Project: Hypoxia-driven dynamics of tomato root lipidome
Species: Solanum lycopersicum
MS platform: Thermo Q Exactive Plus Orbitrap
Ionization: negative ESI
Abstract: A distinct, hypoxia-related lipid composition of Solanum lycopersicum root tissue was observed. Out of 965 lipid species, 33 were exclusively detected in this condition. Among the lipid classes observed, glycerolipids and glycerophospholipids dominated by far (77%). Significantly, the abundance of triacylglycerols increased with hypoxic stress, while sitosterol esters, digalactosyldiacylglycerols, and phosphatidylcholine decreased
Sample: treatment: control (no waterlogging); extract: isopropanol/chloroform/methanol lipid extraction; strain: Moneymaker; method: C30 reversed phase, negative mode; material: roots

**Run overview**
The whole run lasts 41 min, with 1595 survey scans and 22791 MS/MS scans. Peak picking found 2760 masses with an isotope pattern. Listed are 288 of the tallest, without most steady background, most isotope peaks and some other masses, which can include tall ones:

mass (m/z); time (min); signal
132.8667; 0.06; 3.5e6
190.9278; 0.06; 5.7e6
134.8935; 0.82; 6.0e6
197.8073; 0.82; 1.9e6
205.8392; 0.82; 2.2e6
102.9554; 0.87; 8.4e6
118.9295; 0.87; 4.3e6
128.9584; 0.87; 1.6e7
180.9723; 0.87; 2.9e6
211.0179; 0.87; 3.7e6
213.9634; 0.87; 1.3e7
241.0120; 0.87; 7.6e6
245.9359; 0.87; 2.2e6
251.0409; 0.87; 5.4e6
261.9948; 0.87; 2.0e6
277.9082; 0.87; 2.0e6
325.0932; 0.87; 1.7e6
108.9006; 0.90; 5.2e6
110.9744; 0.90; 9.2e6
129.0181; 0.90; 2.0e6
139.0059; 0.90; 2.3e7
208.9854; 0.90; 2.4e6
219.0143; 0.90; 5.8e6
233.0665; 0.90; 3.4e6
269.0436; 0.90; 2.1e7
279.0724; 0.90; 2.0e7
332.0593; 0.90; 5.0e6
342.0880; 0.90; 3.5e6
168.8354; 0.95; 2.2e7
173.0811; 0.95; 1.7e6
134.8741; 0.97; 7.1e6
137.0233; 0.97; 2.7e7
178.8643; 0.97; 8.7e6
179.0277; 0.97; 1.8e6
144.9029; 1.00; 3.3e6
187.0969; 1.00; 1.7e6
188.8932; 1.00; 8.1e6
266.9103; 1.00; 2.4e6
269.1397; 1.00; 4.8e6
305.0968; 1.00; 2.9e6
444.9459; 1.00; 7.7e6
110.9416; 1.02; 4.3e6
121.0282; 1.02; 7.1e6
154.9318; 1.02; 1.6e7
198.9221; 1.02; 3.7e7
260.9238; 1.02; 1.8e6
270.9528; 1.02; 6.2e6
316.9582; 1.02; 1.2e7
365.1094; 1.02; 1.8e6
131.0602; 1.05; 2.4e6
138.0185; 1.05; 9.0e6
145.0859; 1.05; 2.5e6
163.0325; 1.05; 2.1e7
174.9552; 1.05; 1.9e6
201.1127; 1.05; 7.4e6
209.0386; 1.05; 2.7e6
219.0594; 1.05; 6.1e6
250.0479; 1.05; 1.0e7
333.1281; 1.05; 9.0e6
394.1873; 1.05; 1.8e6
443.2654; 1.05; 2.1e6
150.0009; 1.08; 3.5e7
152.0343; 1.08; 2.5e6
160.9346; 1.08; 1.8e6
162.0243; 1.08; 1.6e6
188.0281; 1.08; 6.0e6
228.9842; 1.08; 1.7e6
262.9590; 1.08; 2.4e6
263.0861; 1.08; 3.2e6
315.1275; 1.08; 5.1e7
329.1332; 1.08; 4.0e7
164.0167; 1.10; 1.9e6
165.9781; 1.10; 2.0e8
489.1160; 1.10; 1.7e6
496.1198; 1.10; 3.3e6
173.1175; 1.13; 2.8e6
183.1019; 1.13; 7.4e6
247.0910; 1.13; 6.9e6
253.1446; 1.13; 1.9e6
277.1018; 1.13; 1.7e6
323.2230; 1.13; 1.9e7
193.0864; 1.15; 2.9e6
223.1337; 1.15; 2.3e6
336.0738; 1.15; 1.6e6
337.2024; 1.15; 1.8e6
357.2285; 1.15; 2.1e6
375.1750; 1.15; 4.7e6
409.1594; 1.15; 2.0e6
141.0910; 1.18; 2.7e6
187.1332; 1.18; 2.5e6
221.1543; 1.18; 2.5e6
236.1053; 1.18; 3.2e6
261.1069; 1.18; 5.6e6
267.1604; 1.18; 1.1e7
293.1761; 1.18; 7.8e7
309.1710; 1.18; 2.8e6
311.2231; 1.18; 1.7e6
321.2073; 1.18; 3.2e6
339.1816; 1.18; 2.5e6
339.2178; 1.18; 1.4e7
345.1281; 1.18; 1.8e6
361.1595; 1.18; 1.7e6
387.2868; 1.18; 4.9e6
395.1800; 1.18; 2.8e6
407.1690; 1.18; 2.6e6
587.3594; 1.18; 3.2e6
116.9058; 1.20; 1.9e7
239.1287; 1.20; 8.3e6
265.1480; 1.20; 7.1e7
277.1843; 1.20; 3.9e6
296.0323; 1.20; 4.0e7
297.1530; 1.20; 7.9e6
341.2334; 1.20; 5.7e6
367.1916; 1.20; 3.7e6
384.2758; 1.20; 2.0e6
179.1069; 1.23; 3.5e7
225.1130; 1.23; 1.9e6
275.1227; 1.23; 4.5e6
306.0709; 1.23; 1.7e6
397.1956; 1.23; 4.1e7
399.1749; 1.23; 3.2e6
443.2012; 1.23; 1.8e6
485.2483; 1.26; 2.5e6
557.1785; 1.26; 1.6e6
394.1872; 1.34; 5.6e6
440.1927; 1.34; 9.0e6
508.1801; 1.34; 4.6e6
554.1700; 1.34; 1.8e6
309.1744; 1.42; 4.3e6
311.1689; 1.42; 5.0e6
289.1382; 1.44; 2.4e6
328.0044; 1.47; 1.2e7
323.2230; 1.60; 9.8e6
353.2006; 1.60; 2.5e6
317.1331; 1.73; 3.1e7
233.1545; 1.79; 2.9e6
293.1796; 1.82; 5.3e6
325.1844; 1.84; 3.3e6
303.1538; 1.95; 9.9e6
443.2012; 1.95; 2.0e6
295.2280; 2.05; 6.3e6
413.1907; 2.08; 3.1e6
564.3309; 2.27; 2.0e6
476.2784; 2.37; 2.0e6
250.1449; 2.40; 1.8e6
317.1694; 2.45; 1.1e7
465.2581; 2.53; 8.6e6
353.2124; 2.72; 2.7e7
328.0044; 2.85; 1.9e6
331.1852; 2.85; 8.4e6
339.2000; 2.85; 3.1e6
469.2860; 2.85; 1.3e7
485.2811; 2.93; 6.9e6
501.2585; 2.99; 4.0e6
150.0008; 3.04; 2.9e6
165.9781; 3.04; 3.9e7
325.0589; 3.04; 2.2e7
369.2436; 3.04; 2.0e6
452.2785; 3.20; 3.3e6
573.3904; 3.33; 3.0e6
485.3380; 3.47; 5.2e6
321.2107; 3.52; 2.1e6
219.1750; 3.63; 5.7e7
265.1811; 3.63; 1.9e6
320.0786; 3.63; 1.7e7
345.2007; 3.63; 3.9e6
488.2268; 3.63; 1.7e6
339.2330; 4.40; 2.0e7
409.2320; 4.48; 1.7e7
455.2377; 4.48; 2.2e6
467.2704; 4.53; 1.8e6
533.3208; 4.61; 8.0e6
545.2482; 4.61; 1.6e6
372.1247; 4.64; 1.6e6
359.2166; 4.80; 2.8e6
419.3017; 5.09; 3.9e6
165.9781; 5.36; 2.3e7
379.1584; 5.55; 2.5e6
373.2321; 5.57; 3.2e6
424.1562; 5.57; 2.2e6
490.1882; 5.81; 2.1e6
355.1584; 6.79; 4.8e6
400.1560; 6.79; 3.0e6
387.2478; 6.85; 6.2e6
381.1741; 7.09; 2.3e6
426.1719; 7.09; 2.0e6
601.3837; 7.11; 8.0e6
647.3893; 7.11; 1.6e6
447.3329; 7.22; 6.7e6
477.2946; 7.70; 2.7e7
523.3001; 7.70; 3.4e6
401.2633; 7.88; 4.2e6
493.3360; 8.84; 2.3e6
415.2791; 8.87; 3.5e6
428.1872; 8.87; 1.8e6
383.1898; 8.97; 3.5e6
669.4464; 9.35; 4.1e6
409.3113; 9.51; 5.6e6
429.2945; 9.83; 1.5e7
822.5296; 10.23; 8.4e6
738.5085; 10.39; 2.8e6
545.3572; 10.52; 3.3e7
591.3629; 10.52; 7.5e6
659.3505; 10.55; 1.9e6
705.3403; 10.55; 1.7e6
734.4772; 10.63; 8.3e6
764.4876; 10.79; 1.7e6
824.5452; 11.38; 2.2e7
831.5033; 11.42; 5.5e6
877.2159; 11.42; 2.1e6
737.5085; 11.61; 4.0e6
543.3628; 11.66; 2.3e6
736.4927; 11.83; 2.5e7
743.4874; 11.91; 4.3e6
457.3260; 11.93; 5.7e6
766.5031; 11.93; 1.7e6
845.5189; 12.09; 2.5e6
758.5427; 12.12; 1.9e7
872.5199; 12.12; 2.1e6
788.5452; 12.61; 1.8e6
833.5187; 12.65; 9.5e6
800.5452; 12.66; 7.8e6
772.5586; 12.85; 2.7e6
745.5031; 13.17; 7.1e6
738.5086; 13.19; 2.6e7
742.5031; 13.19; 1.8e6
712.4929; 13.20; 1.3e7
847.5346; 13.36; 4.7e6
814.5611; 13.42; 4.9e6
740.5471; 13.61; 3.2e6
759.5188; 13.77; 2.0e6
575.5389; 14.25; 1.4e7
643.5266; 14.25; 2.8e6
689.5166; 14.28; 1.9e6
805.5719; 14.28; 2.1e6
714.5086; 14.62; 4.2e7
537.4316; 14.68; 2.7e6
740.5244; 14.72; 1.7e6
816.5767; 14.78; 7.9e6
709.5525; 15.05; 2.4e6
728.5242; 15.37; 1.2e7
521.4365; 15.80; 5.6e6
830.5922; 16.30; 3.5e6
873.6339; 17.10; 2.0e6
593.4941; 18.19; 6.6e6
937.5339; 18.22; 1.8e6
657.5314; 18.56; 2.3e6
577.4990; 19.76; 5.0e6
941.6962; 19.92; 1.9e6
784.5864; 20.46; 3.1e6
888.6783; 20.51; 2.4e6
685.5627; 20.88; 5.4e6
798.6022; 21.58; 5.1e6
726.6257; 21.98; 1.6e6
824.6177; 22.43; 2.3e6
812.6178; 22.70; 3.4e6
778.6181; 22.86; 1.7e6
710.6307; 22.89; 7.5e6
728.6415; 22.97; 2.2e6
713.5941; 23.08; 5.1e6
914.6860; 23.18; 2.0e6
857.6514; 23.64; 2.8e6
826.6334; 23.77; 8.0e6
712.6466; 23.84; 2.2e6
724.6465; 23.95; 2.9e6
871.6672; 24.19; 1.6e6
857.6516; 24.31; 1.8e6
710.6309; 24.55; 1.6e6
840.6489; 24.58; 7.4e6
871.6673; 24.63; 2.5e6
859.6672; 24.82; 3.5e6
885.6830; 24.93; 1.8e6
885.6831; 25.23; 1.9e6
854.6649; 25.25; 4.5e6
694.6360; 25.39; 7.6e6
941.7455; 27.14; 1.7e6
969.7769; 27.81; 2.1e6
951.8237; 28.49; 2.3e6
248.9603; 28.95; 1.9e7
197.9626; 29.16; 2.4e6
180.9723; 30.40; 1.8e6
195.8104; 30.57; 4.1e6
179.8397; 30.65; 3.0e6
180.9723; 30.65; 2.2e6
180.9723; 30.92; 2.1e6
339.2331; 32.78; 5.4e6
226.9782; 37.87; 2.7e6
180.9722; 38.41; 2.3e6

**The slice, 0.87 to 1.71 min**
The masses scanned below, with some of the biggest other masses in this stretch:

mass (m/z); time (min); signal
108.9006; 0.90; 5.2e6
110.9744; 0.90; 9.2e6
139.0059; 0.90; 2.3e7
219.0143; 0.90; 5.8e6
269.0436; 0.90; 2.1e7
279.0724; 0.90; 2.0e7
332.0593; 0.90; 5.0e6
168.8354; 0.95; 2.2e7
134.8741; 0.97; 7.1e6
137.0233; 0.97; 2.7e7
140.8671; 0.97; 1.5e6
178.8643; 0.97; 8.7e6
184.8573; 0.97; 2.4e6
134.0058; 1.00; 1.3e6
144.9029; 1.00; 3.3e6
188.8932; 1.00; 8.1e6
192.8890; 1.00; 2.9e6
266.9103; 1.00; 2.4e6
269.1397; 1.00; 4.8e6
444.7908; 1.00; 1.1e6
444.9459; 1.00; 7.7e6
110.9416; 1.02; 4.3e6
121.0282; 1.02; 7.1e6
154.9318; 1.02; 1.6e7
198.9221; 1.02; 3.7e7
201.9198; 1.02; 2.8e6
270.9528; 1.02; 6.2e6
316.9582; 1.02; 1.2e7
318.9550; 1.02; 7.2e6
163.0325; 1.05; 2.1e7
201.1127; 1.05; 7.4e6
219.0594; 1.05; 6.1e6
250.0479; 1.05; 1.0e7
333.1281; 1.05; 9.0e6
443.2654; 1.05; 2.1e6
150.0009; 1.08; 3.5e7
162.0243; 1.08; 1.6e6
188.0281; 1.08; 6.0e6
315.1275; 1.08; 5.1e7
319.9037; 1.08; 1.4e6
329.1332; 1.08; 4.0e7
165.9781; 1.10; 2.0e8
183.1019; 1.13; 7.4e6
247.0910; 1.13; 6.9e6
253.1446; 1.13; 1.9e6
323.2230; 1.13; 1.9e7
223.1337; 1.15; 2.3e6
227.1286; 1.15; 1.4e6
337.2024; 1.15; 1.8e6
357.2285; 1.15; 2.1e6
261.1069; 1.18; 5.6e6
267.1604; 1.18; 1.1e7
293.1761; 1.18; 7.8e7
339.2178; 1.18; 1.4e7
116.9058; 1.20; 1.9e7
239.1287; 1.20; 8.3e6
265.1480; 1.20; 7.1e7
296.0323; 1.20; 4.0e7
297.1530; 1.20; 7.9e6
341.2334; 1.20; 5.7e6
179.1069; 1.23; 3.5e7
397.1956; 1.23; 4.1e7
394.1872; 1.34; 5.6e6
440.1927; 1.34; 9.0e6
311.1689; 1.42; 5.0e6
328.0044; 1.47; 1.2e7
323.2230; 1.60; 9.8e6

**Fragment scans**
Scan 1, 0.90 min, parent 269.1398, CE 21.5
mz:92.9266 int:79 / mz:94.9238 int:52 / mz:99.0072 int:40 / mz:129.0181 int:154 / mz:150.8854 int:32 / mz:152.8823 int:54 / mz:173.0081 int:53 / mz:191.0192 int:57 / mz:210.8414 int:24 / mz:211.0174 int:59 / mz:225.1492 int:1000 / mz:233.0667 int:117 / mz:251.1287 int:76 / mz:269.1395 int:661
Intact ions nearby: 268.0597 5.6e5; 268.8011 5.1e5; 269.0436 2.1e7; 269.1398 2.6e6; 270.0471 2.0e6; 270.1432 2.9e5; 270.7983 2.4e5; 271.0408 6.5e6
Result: Ion C14H21O5-, likely [M-H]- of C14H22O5; structure open.
Annotated peaks:
- 225.1492 = C13H21O3- loss of CO2
- 251.1287 = C14H19O4- loss of H2O
- 269.1395 = precursor

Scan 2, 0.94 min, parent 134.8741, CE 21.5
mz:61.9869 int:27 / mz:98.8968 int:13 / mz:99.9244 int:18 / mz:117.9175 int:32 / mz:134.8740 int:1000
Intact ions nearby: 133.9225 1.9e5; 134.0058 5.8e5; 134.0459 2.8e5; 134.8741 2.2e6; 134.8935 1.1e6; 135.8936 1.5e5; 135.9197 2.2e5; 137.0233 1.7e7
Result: Reads as inorganic or metal-containing ion.

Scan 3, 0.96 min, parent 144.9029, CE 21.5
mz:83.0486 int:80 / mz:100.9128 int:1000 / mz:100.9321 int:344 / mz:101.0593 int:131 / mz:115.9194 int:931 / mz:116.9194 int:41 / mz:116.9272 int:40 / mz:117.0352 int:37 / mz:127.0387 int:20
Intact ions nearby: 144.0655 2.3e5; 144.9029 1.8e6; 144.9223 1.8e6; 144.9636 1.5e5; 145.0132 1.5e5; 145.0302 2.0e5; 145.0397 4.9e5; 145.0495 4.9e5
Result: Reads as inorganic or metal-containing ion. The spectrum may be mixed.

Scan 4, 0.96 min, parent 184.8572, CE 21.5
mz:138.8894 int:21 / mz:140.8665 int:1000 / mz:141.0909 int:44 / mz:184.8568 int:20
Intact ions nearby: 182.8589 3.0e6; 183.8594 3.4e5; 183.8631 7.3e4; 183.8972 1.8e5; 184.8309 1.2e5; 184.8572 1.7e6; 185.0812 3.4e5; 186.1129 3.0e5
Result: Reads as inorganic or metal-containing ion.

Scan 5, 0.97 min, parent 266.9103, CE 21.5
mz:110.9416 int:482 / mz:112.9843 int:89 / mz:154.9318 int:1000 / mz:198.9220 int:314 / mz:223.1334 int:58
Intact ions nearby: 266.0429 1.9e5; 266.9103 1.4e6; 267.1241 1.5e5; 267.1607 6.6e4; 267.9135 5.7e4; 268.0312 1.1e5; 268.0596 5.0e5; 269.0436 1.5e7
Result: Reads as inorganic or metal-containing ion.

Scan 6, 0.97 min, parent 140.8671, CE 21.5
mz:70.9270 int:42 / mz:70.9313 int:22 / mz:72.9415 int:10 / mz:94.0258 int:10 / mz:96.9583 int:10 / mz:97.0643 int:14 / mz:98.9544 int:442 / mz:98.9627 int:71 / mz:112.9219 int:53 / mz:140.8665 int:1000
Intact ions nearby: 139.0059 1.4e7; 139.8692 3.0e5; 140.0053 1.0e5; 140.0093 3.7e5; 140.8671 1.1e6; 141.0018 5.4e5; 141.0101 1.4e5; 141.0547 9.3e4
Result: Reads as inorganic or metal-containing ion.

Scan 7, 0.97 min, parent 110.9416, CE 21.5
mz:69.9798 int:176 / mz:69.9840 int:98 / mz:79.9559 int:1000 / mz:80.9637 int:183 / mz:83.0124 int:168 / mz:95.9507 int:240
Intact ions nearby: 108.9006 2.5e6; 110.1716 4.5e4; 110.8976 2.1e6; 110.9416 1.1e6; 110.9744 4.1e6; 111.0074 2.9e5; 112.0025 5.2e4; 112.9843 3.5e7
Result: Reads as inorganic or metal-containing ion. The spectrum may be mixed.

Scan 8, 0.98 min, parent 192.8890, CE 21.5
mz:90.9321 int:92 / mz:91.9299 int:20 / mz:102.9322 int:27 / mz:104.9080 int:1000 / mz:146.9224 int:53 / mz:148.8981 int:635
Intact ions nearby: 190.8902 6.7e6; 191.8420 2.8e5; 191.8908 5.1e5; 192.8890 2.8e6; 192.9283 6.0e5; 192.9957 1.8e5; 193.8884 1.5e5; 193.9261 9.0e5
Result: Reads as inorganic or metal-containing ion.

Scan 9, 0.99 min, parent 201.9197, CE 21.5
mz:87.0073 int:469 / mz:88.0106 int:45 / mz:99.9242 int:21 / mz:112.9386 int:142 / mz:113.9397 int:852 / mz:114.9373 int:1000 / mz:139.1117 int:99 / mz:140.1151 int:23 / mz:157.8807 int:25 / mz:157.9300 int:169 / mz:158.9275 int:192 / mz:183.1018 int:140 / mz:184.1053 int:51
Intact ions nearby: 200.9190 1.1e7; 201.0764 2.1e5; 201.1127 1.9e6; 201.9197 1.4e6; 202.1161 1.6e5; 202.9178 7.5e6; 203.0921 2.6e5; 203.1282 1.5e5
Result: Reads as inorganic or metal-containing ion.

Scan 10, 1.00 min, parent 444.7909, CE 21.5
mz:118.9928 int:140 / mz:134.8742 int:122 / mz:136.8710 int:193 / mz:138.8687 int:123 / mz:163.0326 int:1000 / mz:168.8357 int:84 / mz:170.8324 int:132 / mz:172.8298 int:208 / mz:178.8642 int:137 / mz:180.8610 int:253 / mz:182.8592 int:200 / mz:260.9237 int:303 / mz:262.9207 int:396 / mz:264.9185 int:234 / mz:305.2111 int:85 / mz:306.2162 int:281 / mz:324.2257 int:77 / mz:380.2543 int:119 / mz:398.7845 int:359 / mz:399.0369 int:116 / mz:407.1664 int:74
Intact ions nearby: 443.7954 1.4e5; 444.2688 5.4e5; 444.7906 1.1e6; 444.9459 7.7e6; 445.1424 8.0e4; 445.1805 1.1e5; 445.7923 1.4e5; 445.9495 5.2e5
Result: Reads as inorganic or metal-containing ion. The spectrum may be mixed.

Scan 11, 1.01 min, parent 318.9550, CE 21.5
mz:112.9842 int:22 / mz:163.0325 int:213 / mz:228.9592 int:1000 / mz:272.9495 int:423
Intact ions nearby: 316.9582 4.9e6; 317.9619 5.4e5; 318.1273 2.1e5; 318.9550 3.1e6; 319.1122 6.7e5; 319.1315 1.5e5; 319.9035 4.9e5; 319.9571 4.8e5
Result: Reads as inorganic or metal-containing ion.

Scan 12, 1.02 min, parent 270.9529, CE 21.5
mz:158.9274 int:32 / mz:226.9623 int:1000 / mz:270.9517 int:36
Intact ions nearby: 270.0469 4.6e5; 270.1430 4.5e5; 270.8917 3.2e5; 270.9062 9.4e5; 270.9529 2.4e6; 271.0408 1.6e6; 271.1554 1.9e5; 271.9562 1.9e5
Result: Reads as inorganic or metal-containing ion. The spectrum may be mixed.

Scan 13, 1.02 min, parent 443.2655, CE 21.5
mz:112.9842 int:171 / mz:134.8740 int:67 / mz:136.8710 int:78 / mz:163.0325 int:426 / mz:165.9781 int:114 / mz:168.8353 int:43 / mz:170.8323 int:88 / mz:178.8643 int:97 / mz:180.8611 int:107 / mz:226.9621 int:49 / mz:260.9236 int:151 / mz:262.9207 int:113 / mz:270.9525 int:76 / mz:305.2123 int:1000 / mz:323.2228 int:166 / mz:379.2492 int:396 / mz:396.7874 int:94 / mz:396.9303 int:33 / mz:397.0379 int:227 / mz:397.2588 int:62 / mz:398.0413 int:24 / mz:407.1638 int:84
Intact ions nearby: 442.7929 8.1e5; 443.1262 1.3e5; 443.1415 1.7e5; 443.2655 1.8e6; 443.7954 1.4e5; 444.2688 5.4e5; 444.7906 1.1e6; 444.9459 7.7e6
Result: Ion formula C23H39O8-; adduct and structure open.
Annotated peaks:
- 305.2123 = C19H29O3- loss of C4H10O5
- 323.2228 = C19H31O4- loss of C4H8O4
- 379.2492 = C22H35O5- loss of CH2O2 + H2O
- 397.2588 = C22H37O6- loss of CH2O2

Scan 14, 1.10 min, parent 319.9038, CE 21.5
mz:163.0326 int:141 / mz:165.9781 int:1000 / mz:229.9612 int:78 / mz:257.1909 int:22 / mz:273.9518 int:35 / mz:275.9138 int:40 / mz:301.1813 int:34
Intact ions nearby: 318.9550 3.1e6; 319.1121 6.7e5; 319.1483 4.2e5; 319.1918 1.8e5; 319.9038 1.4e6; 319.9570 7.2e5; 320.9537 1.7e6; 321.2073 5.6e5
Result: Formula candidates: C6H4Cl2NO8S-, score 0.18.

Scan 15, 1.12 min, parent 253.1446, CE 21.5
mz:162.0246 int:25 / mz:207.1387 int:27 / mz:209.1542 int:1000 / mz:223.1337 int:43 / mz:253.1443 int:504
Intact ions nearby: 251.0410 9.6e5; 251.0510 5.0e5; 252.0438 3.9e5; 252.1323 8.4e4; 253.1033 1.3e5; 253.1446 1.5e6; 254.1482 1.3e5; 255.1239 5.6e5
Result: Ion formula C14H21O4-; adduct and structure open.
Annotated peaks:
- 209.1542 = C13H21O2- loss of CO2
- 223.1337 = C13H19O3- loss of CH2O
- 253.1443 = precursor

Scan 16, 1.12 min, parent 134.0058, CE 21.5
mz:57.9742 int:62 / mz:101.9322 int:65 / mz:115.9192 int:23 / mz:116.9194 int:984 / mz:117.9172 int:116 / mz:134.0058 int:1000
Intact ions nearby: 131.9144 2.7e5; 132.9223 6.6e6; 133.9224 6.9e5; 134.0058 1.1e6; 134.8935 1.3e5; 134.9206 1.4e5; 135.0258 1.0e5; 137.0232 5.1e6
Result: Reads as inorganic or metal-containing ion.

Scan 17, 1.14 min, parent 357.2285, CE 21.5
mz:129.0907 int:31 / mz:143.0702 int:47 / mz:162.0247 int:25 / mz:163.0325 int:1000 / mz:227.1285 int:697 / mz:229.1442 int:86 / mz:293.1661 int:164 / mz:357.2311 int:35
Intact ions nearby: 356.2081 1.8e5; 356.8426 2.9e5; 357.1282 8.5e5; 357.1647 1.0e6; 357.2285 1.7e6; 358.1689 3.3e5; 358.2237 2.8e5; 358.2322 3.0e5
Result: Ion formula C19H33O6-; adduct and structure open. This ion alone may not settle the call. Some main peaks are unassigned, so the spectrum may be mixed. The spectrum may be mixed.

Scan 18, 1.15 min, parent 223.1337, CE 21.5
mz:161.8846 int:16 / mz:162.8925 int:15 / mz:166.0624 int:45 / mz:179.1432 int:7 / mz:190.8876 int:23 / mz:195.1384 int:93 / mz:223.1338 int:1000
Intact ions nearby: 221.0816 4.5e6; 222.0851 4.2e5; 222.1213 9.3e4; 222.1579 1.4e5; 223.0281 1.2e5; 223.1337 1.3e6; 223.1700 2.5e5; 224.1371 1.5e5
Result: Ion formula C13H19O3-; adduct and structure open. Possibly formed in the source.

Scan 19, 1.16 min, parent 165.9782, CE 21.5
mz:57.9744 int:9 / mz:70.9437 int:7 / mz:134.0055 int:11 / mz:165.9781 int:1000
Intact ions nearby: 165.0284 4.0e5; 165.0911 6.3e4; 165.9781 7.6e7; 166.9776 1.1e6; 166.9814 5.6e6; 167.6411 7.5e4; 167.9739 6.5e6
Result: Reads as inorganic or metal-containing ion. This scan alone may not settle the call.

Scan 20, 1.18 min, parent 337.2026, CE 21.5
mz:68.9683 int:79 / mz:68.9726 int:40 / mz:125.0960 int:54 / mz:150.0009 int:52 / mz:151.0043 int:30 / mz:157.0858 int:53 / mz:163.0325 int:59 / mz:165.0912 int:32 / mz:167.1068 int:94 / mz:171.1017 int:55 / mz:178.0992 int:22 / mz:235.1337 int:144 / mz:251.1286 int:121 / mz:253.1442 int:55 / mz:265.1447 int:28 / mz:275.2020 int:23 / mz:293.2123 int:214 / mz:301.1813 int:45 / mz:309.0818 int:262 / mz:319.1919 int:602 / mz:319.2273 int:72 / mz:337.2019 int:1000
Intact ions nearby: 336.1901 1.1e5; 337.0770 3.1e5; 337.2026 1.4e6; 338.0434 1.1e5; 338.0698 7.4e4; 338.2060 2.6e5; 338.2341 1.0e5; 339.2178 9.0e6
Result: Ion C19H29O5-, likely [M-H]- of C19H30O5; structure open.
Annotated peaks:
- 165.0912 = C10H13O2- loss of C9H16O3
- 167.1068 = C10H15O2- loss of C9H14O3
- 171.1017 = C9H15O3- loss of C10H14O2
- 235.1337 = C14H19O3- loss of C5H10O2
- 251.1286 = C14H19O4- loss of C5H10O
- 253.1442 = C14H21O4- loss of C5H8O
- 265.1447 = C15H21O4- loss of C4H8O
- 293.2123 = C18H29O3- loss of CO2
- 301.1813 = C19H25O3- loss of 2 H2O
- 319.1919 = C19H27O4- loss of H2O
- 337.2019 = precursor

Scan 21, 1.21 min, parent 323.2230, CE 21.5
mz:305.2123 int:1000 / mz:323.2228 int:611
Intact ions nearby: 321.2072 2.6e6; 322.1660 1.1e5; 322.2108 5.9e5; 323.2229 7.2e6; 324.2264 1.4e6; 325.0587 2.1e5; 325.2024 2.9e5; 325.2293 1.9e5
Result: Ion C19H31O4-, likely [M-H]- of C19H32O4; structure open.
Annotated peaks:
- 305.2123 = C19H29O3- loss of H2O
- 323.2228 = precursor

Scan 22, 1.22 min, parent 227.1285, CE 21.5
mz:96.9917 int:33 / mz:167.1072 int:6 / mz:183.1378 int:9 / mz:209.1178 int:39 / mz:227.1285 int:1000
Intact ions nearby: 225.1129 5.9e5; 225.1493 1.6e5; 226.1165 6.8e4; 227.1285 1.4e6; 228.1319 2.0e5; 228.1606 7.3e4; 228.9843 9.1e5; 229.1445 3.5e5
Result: Best ion formula, uncertain: C12H19O4-. This scan alone may not settle the call.
Annotated peaks:
- 167.1072 = C10H15O2- loss of C2H4O2
- 209.1178 = C12H17O3- loss of H2O
- 227.1285 = precursor

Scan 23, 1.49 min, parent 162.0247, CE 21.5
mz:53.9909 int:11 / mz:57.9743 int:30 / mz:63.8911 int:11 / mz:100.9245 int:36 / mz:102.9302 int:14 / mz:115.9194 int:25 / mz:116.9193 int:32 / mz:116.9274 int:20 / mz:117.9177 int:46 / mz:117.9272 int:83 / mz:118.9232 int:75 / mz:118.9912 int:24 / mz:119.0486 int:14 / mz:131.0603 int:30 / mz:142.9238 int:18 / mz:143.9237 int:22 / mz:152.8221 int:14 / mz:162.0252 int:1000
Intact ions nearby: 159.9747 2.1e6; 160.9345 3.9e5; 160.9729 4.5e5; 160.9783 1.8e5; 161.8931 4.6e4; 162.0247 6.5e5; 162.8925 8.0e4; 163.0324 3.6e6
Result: Reads as inorganic or metal-containing ion.

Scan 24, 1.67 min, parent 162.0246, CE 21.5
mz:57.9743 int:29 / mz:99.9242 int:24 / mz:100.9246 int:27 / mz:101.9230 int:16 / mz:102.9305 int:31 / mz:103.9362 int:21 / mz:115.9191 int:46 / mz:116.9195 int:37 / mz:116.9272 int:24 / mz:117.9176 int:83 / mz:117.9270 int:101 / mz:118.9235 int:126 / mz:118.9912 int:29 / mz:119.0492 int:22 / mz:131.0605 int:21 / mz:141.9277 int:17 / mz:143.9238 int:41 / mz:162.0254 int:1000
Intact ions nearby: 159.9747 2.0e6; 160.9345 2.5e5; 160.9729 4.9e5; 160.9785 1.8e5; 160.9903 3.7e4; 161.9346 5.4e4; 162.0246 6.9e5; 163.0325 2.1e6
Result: Reads as inorganic or metal-containing ion.

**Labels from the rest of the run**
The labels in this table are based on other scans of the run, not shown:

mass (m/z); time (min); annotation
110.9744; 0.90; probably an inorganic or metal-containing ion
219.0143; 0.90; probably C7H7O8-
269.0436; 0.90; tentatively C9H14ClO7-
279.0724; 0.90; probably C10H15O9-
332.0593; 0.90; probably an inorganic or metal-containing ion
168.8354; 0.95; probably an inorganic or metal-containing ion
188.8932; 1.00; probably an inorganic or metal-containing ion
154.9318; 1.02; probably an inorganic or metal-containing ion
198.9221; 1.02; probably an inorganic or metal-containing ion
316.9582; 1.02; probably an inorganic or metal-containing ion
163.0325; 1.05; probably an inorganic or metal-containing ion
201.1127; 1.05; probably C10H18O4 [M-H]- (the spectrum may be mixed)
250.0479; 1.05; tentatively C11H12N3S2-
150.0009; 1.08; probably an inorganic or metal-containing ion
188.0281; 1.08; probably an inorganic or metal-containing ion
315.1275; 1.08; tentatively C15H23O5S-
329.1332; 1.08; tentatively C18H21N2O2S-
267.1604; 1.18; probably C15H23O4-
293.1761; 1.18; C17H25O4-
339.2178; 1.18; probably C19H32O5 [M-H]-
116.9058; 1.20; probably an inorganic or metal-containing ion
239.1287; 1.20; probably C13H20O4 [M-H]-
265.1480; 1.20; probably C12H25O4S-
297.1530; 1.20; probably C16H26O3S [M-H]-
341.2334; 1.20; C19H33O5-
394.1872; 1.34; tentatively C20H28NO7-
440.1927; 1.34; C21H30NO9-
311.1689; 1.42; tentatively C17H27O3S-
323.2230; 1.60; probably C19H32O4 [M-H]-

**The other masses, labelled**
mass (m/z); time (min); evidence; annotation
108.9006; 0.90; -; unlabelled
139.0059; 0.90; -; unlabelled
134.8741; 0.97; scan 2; probably an inorganic or metal-containing ion
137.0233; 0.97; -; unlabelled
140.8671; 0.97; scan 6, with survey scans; probably an isotope peak of 138.8699
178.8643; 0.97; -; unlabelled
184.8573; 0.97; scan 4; probably an inorganic or metal-containing ion
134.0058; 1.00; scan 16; probably an inorganic or metal-containing ion
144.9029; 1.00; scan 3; probably an inorganic or metal-containing ion
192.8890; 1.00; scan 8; probably an inorganic or metal-containing ion
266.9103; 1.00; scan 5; probably an inorganic or metal-containing ion
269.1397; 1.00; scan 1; probably C14H22O5 [M-H]-
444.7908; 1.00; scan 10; probably an inorganic or metal-containing ion
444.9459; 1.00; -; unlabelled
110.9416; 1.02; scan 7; probably an inorganic or metal-containing ion
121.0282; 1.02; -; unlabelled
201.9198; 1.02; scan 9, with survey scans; probably an isotope peak of 198.9221
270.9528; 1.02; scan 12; probably an inorganic or metal-containing ion
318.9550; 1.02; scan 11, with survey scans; probably an isotope peak of 316.9582
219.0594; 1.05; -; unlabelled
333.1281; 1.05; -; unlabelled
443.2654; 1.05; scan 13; C23H39O8-
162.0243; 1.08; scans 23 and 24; probably an inorganic or metal-containing ion
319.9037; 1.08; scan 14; unlabelled
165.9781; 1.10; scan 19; probably an inorganic or metal-containing ion
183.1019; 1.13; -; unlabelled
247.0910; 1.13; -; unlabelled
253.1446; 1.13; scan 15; C14H21O4-
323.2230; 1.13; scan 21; probably C19H32O4 [M-H]-
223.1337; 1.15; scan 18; probably C13H19O3-
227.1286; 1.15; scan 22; tentatively C12H19O4-
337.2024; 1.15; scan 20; probably C19H30O5 [M-H]-
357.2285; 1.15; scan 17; probably C19H33O6- (the spectrum may be mixed)
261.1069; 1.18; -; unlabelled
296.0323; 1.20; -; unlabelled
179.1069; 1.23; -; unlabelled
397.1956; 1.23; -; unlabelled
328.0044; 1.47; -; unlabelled